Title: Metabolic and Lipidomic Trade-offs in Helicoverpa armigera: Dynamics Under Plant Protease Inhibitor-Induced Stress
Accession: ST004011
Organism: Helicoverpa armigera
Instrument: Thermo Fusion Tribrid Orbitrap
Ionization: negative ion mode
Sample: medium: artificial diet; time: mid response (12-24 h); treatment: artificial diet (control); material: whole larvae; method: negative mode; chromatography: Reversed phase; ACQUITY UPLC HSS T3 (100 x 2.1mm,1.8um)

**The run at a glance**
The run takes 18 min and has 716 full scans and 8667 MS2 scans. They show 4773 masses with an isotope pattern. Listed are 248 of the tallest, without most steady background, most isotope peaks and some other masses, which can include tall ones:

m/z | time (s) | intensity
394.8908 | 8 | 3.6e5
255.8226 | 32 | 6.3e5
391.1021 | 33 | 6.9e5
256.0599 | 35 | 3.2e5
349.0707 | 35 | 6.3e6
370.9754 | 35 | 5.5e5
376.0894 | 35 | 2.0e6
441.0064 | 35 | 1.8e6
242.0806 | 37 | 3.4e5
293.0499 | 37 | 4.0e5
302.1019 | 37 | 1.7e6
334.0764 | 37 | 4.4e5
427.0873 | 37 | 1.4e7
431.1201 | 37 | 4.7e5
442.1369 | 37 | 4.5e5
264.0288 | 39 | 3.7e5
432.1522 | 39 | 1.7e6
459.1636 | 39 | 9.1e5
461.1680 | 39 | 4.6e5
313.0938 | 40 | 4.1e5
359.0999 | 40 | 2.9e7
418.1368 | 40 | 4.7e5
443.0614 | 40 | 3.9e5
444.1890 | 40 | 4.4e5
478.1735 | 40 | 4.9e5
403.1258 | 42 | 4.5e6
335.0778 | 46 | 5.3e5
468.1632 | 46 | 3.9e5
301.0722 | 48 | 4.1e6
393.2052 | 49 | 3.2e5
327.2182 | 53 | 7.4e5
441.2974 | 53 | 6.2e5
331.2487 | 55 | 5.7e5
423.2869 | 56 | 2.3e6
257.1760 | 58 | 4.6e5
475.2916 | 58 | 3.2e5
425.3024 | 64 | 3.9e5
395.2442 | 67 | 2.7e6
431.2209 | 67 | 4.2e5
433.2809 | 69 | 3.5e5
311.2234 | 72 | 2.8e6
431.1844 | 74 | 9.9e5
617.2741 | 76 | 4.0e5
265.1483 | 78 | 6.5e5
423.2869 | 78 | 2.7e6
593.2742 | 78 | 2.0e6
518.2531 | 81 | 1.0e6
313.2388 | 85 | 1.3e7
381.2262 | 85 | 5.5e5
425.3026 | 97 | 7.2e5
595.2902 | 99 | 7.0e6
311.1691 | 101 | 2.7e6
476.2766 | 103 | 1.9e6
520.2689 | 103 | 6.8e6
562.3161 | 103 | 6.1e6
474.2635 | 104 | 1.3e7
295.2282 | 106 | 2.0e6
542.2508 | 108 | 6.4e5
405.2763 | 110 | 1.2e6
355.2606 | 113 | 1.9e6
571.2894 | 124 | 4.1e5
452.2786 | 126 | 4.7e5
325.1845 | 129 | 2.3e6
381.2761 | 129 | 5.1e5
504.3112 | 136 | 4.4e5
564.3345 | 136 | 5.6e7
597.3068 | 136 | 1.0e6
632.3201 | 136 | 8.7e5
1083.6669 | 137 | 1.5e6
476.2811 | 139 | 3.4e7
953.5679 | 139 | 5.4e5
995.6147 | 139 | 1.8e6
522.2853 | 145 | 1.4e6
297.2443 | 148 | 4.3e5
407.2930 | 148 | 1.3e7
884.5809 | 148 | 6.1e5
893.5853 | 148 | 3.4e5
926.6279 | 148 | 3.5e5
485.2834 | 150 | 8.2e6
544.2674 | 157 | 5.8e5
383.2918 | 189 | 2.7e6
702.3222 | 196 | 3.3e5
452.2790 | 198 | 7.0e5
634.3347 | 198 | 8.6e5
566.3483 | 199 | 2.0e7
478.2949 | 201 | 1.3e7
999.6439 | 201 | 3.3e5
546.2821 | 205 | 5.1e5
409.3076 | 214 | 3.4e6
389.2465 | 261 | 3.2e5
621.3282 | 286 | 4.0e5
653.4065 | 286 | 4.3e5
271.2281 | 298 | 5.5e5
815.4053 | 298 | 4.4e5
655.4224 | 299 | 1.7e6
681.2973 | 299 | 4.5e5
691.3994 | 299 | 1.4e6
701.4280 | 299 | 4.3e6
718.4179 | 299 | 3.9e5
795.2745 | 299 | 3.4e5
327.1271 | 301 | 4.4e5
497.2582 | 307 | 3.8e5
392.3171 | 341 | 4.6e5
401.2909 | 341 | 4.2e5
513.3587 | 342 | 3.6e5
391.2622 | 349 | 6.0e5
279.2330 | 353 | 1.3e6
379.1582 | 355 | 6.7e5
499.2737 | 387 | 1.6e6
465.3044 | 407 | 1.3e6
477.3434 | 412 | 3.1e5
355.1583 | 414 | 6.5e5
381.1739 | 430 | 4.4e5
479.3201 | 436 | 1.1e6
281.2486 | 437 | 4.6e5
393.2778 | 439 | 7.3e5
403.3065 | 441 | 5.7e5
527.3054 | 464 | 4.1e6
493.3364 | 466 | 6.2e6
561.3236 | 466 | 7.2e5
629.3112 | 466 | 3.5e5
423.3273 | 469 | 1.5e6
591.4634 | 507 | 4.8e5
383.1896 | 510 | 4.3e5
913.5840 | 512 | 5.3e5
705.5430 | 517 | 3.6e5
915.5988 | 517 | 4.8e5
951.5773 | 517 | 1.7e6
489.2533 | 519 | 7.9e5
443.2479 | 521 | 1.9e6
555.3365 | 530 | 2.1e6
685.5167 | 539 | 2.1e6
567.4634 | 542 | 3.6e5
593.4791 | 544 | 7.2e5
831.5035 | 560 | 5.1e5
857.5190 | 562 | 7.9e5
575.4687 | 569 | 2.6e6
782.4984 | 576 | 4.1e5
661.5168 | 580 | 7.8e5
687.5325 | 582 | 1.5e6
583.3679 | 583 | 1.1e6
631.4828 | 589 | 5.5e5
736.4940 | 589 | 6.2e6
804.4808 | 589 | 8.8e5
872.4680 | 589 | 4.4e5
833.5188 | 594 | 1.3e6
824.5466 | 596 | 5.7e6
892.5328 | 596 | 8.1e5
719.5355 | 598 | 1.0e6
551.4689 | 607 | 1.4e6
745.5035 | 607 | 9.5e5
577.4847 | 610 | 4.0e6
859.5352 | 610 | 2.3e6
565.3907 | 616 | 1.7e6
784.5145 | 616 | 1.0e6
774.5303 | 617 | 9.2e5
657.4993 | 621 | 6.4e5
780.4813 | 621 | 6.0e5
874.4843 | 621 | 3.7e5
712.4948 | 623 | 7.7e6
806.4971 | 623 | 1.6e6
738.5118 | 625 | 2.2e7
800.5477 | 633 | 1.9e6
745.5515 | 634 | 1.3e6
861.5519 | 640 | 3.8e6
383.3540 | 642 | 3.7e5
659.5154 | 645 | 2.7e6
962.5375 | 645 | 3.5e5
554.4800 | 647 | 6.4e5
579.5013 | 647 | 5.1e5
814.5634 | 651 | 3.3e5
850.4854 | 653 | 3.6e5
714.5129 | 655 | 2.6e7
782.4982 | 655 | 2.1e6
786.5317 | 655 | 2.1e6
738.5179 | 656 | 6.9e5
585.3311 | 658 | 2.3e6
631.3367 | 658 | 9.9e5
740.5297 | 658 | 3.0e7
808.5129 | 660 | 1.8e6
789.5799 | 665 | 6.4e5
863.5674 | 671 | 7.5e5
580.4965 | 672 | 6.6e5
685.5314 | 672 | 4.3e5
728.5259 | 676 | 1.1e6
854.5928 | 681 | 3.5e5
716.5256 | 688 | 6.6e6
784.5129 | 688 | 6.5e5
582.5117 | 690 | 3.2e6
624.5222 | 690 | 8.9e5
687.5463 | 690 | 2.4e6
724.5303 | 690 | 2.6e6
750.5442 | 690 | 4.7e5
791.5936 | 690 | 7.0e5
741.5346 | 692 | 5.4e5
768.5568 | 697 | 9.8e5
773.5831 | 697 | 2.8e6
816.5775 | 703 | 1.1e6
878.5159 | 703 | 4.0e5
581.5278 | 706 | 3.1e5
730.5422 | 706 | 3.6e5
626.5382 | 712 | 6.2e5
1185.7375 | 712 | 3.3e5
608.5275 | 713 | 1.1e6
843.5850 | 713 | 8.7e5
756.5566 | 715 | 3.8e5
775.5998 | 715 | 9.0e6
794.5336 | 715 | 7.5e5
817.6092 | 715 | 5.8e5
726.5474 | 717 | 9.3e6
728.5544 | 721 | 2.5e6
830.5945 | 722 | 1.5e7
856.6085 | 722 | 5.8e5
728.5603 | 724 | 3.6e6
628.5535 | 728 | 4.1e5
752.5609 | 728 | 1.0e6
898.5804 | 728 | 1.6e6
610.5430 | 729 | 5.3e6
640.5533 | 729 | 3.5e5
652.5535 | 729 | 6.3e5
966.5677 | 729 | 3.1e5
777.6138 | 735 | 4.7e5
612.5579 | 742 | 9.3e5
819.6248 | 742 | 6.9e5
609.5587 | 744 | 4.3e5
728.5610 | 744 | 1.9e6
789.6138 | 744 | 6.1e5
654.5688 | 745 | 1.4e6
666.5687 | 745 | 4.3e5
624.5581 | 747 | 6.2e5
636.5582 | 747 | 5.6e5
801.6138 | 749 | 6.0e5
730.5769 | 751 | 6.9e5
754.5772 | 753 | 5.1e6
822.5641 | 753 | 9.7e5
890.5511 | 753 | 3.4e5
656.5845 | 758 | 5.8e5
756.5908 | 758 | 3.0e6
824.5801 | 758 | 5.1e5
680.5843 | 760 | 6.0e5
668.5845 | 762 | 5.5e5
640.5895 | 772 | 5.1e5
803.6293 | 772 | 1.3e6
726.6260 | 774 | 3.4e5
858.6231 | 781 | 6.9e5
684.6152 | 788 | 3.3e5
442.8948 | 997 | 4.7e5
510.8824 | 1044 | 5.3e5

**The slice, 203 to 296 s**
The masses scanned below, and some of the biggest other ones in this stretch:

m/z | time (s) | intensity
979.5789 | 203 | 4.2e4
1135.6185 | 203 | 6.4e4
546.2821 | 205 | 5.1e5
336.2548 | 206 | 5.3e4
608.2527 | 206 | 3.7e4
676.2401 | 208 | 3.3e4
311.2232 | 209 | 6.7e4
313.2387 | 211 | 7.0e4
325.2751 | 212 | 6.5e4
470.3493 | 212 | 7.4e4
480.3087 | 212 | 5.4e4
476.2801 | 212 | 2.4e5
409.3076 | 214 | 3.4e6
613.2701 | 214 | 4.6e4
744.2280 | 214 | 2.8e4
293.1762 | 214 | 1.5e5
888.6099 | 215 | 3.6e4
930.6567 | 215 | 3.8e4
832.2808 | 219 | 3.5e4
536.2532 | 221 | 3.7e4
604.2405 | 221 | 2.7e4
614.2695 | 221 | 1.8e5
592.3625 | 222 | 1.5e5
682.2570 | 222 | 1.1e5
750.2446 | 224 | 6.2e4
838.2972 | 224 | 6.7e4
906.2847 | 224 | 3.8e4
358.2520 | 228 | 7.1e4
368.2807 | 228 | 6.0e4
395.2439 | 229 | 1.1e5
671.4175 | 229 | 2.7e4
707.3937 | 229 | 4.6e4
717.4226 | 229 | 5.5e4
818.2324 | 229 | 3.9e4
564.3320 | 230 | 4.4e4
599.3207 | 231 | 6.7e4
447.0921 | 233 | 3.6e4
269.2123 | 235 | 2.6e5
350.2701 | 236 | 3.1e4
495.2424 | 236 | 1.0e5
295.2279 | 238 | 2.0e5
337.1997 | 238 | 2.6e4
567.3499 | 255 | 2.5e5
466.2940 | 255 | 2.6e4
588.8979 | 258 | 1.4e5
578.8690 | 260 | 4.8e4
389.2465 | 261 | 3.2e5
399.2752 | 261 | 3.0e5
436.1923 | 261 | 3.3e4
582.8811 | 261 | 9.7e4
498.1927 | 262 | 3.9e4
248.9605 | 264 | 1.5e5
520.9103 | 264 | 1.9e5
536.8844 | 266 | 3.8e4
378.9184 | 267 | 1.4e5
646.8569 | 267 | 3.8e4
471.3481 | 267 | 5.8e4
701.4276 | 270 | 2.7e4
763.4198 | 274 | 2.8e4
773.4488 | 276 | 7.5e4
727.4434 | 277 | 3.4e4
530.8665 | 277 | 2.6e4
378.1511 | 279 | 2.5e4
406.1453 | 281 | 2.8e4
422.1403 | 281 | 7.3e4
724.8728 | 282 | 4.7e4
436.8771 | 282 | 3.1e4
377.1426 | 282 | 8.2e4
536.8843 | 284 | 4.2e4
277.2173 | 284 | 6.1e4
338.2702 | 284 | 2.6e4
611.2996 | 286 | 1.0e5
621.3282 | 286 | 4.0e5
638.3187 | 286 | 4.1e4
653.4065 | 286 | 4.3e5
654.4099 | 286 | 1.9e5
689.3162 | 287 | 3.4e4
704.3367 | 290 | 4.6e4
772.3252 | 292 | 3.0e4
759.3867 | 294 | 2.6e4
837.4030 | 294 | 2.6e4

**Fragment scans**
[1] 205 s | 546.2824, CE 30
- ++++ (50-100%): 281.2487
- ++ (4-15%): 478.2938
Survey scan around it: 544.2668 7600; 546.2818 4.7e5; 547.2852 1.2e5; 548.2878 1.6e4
A weak lead: LPE 18:1, C23H46NO7P, [M-H+HCOONa]-. This ion alone may not settle the call.
Assigned peaks: m/z 281.2487 C18H33O2-

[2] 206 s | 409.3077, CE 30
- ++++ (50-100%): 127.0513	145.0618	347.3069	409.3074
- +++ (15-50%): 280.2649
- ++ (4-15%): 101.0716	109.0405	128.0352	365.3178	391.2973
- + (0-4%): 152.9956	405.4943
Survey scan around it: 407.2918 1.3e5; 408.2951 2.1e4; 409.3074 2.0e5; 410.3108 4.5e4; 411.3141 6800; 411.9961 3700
A weak lead: FA 18:1 amide of glutamine, C23H42N2O4, [M-H]-.
Assigned peaks: m/z 409.3074 C23H41N2O4- (precursor); m/z 391.2973 C23H39N2O3-; m/z 365.3178 C22H41N2O2-; m/z 347.3069 C22H39N2O-; m/z 280.2649 C18H34NO-; m/z 145.0618 C5H9N2O3-; m/z 128.0352 C5H6NO3-; m/z 127.0513 C5H7N2O2-; m/z 109.0405 C5H5N2O-; m/z 101.0716 C4H9N2O-

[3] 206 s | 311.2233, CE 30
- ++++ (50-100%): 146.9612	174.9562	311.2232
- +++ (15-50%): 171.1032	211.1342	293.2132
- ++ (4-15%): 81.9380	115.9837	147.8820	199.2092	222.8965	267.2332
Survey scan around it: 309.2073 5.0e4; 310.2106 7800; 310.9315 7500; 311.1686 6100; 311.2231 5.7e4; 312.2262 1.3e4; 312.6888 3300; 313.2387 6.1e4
Tentative composition C18H31O4-. May be an in-source fragment.

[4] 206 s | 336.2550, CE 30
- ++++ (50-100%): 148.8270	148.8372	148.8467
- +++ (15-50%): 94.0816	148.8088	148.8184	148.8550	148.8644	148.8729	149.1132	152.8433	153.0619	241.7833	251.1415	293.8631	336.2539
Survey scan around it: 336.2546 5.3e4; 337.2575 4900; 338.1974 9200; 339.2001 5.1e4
Tentative composition C20H34NO3-. This scan alone may not settle the call. Some main peaks are unassigned, so the spectrum may be mixed.

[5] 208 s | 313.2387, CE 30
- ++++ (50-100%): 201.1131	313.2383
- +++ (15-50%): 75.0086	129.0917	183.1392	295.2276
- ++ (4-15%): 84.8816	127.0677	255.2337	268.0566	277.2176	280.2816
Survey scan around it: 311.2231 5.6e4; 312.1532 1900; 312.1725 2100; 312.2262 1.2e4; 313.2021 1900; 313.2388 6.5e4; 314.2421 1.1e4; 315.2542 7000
Likely the lipid FA 18:1;O2 (C18H34O4, [M-H]-).
Assigned peaks: m/z 313.2383 C18H33O4- (precursor); m/z 295.2276 C18H31O3-; m/z 277.2176 C18H29O2-; m/z 255.2337 C16H31O2-; m/z 201.1131 C10H17O4-; m/z 183.1392 C11H19O2-; m/z 129.0917 C7H13O2-; m/z 75.0086 C2H3O3-

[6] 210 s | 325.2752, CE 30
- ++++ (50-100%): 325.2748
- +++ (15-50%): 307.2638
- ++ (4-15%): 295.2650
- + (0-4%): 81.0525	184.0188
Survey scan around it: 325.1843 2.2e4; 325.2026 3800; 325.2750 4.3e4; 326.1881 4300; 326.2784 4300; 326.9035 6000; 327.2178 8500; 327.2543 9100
Ion formula C20H37O3-; adduct and structure open.
Assigned peaks: m/z 325.2748 C20H37O3- (precursor); m/z 307.2638 C20H35O2-; m/z 295.2650 C19H35O2-
Ranked candidates for C20H38O3 [M-H]-: 28% 18-(oxiran-2-yl)octadecanoic acid, O=C(O)CCCCCCCCCCCCCCCCCC1CO1; 72% none of these

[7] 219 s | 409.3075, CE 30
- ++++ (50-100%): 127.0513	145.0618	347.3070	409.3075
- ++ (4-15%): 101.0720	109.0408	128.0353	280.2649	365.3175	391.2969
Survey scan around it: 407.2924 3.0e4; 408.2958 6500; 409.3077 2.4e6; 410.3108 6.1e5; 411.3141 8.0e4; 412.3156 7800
Ion formula C23H41N2O4-; adduct and structure open. Class: Carboxylic acids and derivatives.
Assigned peaks: m/z 409.3075 C23H41N2O4- (precursor); m/z 391.2969 C23H39N2O3-; m/z 365.3175 C22H41N2O2-; m/z 347.3070 C22H39N2O-; m/z 280.2649 C18H34NO-; m/z 145.0618 C5H9N2O3-; m/z 128.0353 C5H6NO3-; m/z 127.0513 C5H7N2O2-; m/z 109.0408 C5H5N2O-; m/z 101.0720 C4H9N2O-

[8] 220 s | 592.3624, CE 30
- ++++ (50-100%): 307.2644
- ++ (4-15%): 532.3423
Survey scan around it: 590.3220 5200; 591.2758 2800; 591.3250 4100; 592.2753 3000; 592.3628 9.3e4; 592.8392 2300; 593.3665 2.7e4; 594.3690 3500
Lipid: LPC 20:2 (C28H54NO7P, [M+HCOO]-).
Assigned peaks: m/z 532.3423 C27H51NO7P-; m/z 307.2644 C20H35O2-

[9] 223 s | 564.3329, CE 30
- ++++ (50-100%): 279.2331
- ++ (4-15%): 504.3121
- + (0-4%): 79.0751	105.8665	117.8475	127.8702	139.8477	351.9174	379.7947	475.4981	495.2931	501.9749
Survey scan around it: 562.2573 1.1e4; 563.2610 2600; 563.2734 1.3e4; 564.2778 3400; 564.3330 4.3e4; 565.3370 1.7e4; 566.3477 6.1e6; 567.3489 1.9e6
Fragments are those of a lysophosphatidylcholine. Mass fits LPC 18:2, C26H50NO7P, as [M+HCOO]-.
Assigned peaks: m/z 504.3121 C25H47NO7P-; m/z 279.2331 C18H31O2-

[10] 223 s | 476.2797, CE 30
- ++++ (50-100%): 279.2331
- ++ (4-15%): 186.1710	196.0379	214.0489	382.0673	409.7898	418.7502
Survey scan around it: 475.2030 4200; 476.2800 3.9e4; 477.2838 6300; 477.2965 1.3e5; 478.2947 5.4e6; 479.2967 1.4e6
Lipid: LPE 18:2 (C23H44NO7P, [M-H]-).
Assigned peaks: m/z 279.2331 C18H31O2-; m/z 214.0489 C5H13NO6P-; m/z 196.0379 C5H11NO5P-

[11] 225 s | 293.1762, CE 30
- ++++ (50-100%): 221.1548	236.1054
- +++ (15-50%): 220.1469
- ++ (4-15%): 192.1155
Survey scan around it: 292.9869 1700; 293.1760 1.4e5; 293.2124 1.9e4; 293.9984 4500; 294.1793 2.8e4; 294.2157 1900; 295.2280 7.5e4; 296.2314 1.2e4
The ion is best explained as C17H25O4-.
Assigned peaks: m/z 236.1054 C13H16O4-•; m/z 221.1548 C14H21O2-; m/z 220.1469 C14H20O2-•

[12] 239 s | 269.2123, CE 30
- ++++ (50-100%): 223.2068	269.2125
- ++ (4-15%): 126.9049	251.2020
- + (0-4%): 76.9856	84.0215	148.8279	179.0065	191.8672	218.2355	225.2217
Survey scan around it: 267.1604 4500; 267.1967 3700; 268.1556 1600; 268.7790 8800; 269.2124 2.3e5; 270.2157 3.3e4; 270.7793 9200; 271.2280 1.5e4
Ion formula C16H29O3-; adduct and structure open.
Assigned peaks: m/z 269.2125 C16H29O3- (precursor); m/z 251.2020 C16H27O2-; m/z 225.2217 C15H29O-; m/z 223.2068 C15H27O-

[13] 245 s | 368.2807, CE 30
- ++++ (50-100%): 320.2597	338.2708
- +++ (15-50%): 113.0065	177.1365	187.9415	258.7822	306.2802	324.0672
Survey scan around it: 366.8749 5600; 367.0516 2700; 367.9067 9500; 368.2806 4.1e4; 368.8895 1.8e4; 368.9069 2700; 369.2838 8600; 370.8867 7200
Ion C21H38NO4-, likely [M-H]- of C21H39NO4; structure open. Class: Carboxylic acids and derivatives.
Assigned peaks: m/z 338.2708 C20H36NO3-; m/z 320.2597 C20H34NO2-; m/z 306.2802 C20H36NO-

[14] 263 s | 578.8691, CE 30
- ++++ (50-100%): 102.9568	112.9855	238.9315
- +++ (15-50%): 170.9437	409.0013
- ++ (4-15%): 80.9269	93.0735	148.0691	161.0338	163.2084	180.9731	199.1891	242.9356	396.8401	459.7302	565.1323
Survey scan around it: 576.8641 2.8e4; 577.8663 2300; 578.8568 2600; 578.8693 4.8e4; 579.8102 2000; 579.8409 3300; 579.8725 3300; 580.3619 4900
Likely inorganic or metal-containing ion.

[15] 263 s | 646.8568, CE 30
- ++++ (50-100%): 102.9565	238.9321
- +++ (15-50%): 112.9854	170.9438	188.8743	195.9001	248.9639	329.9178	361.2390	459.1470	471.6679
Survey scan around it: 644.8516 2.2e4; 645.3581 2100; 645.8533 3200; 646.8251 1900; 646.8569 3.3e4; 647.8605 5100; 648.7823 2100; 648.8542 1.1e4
Likely inorganic or metal-containing ion.

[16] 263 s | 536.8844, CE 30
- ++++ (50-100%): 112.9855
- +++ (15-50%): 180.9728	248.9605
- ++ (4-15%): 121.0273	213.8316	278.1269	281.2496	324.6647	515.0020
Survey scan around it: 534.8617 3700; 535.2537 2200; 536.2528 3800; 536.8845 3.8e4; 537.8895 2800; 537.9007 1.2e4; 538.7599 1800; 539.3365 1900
Likely inorganic or metal-containing ion.

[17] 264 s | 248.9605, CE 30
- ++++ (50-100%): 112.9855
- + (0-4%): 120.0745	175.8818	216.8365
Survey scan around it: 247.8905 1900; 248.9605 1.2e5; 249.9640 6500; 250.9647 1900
Likely inorganic or metal-containing ion.

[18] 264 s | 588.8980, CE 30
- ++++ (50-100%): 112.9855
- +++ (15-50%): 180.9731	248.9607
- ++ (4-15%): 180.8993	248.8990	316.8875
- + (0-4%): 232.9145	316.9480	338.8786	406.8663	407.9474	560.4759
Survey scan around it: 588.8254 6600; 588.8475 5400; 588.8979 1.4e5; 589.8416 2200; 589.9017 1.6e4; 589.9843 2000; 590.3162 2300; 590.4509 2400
Likely inorganic or metal-containing ion.

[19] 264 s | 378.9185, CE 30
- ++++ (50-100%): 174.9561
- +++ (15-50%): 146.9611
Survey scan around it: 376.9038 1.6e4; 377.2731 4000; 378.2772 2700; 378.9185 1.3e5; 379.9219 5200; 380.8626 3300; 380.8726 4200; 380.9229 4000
Likely inorganic or metal-containing ion. This scan alone may not settle the call.

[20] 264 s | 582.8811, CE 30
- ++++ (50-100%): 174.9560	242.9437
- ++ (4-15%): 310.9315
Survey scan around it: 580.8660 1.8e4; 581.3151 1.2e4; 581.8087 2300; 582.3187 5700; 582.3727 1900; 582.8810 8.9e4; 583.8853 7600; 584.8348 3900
Likely inorganic or metal-containing ion.

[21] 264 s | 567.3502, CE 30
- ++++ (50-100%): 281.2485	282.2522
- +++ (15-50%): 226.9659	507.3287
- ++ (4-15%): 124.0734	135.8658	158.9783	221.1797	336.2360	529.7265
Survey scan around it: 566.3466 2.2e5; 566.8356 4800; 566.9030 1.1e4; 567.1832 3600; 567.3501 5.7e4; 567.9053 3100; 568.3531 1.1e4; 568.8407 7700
Ion formula C27H53NO9P-; adduct and structure open. The selected precursor is its M+1 isotope peak.

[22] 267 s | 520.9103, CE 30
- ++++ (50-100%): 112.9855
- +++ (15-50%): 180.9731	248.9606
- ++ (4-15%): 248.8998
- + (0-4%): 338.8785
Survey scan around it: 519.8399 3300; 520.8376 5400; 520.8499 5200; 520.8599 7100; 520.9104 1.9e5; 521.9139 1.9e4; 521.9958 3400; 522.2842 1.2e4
Likely inorganic or metal-containing ion.

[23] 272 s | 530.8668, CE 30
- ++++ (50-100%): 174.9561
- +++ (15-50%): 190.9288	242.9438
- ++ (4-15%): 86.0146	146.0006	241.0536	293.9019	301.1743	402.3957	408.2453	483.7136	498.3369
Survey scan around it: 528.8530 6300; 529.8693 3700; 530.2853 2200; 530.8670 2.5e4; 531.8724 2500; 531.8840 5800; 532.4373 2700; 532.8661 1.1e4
Likely inorganic or metal-containing ion.

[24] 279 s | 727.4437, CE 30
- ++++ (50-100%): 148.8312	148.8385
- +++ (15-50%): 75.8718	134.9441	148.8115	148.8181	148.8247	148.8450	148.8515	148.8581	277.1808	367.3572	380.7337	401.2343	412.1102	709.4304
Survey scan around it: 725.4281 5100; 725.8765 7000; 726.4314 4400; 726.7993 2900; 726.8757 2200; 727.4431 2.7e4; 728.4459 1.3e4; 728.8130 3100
Ion formula C42H63O10-; adduct and structure open. This scan alone may not settle the call. Some main peaks are unassigned, so the spectrum may be mixed.

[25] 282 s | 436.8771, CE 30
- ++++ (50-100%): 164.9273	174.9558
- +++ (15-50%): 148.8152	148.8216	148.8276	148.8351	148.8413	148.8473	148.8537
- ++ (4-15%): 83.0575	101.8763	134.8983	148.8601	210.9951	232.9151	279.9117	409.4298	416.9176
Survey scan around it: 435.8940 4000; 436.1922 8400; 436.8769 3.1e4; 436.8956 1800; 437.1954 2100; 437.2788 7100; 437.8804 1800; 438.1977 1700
Likely inorganic or metal-containing ion.

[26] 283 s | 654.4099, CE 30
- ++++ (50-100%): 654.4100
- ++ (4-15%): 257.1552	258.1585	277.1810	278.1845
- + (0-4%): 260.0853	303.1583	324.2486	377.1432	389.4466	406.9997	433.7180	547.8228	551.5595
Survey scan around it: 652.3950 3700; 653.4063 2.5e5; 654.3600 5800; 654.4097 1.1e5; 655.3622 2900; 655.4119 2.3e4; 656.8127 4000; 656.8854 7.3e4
Tentative composition C39H57O8-. The selected precursor is its M+1 isotope peak.

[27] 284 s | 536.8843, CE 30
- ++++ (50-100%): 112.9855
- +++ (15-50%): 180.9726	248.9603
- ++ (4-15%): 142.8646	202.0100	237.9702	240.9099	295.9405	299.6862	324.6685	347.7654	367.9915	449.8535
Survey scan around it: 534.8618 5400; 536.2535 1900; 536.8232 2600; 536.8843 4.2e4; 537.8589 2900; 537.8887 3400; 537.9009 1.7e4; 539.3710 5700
Likely inorganic or metal-containing ion.

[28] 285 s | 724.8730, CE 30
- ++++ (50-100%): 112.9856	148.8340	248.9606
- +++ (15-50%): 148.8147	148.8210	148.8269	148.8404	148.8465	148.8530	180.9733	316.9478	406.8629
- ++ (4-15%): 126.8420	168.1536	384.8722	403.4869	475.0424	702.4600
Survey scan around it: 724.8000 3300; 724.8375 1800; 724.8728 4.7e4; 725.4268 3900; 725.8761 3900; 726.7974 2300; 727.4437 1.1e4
Probably not a sample metabolite as such: salt cluster ion, C11H7O18F6Na8-.

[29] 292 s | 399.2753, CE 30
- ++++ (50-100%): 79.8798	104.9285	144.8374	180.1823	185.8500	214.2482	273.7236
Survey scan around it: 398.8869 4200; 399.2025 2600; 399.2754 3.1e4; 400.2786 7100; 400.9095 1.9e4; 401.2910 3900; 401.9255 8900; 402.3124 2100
Tentative composition C22H39O6-. This scan alone may not settle the call. Some main peaks are unassigned, so the spectrum may be mixed.

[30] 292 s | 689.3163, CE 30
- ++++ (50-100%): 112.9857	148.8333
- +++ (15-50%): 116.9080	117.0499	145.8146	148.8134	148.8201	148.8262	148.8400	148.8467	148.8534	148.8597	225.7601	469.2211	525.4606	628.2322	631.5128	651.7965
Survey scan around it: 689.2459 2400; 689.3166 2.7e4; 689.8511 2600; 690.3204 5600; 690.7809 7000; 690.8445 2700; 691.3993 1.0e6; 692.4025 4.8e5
Tentative composition C34H50NaO13-. This ion alone may not settle the call. Some main peaks are unassigned, so the spectrum may be mixed.

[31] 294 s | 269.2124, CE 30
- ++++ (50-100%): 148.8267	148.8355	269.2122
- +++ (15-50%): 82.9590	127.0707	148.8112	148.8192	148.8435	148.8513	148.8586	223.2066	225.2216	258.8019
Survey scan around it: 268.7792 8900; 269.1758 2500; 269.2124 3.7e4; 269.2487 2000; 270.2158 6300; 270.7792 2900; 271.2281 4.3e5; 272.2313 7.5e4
Likely inorganic or metal-containing ion.

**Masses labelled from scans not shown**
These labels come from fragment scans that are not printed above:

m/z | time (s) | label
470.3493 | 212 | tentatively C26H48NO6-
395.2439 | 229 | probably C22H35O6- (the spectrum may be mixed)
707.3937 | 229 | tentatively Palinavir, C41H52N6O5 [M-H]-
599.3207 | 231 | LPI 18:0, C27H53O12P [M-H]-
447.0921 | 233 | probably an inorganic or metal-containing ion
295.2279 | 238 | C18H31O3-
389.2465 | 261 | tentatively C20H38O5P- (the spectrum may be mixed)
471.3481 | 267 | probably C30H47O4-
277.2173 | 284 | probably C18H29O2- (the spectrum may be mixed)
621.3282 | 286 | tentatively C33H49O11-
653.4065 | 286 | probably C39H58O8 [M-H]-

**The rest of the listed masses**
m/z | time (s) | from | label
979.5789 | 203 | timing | probably [2M+Na-2H]- of the molecule that gives 546.2821 (tentatively LPE 18:1)
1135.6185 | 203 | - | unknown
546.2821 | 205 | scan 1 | tentatively LPE 18:1, C23H46NO7P [M-H+HCOONa]-
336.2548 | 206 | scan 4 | tentatively C20H34NO3- (the spectrum may be mixed)
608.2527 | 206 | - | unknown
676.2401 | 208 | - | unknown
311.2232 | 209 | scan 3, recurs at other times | tentatively C18H31O4- (perhaps background, or a peak's tail)
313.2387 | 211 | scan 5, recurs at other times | likely FA 18:1;O2, C18H34O4 [M-H]- (perhaps background, or a peak's tail)
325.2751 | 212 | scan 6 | C20H37O3-
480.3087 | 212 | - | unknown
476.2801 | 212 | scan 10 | LPE 18:2, C23H44NO7P [M-H]-
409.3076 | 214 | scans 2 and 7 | tentatively FA 18:1 amide of glutamine, C23H42N2O4 [M-H]-
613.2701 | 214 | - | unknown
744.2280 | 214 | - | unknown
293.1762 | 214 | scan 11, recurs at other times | C17H25O4- (perhaps background, or a peak's tail)
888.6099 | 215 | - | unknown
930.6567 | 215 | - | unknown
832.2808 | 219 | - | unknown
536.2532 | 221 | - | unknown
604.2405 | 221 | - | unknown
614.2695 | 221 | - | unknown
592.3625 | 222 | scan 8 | LPC 20:2, C28H54NO7P [M+HCOO]-
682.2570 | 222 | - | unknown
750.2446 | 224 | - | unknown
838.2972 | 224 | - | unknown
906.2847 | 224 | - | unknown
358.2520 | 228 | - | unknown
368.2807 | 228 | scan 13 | probably C21H39NO4 [M-H]-
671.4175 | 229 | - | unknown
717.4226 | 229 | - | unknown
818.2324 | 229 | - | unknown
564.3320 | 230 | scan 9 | LPC 18:2, C26H50NO7P [M+HCOO]-
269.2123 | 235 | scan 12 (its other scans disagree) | C16H29O3-
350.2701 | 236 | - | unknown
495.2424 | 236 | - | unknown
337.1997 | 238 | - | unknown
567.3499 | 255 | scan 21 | perhaps an isotope peak of C27H53NO9P-
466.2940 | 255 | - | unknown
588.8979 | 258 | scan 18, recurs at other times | probably an inorganic or metal-containing ion (perhaps background, or a peak's tail)
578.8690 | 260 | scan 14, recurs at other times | probably an inorganic or metal-containing ion (perhaps background, or a peak's tail)
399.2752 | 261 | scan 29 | tentatively C22H39O6- (the spectrum may be mixed)
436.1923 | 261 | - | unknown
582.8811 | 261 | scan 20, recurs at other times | probably an inorganic or metal-containing ion (perhaps background, or a peak's tail)
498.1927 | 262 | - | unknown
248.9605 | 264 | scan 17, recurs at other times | probably an inorganic or metal-containing ion (perhaps background, or a peak's tail)
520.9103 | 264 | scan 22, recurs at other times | probably an inorganic or metal-containing ion (perhaps background, or a peak's tail)
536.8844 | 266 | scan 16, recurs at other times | probably an inorganic or metal-containing ion (perhaps background, or a peak's tail)
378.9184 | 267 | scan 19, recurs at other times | probably an inorganic or metal-containing ion (perhaps background, or a peak's tail)
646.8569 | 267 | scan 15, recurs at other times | probably an inorganic or metal-containing ion (perhaps background, or a peak's tail)
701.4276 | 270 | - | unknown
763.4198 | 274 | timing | probably [M+Cl]- of the molecule that gives 727.4434 (C42H64O10)
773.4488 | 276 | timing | probably [M+HCOO]- of the molecule that gives 727.4434 (C42H64O10)
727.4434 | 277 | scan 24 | probably C42H63O10- (the spectrum may be mixed), which with 773.4488 and 763.4198 fits [M-H]- of C42H64O10
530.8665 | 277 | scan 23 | probably an inorganic or metal-containing ion
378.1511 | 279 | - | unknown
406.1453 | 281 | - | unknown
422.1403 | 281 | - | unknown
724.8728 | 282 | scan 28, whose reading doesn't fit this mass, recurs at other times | unknown (perhaps background, or a peak's tail)
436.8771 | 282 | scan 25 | probably an inorganic or metal-containing ion
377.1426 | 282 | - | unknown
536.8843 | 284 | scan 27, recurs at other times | probably an inorganic or metal-containing ion (perhaps background, or a peak's tail)
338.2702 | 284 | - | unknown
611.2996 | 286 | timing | probably [M+Cl]- of the molecule that gives 621.3282 (tentatively C32H48O9)
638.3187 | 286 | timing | probably [M+NO3]- of the molecule that gives 621.3282 (tentatively C32H48O9)
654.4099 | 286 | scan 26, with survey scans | probably an isotope peak of 653.4065
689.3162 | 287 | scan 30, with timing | probably [M+HCOO+HCOONa]- of the molecule that gives 621.3282 (tentatively C32H48O9)
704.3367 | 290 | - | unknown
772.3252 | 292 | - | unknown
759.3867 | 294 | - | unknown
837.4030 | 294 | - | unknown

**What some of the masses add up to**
- At 205 s, 2 masses probably come from one molecule, tentatively LPE 18:1 (C23H46NO7P): 546.2821 [M-H+HCOONa]- and 979.5789 [2M+Na-2H]-.
- At 277 s, 3 masses probably come from one molecule, C42H64O10: 727.4434 [M-H]-, 773.4488 [M+HCOO]- and 763.4198 [M+Cl]-.
- At 286 s, 4 masses probably come from one molecule, C32H48O9: 621.3282 [M+HCOO]-, 611.2996 [M+Cl]-, 638.3187 [M+NO3]- and 689.3162 [M+HCOO+HCOONa]-.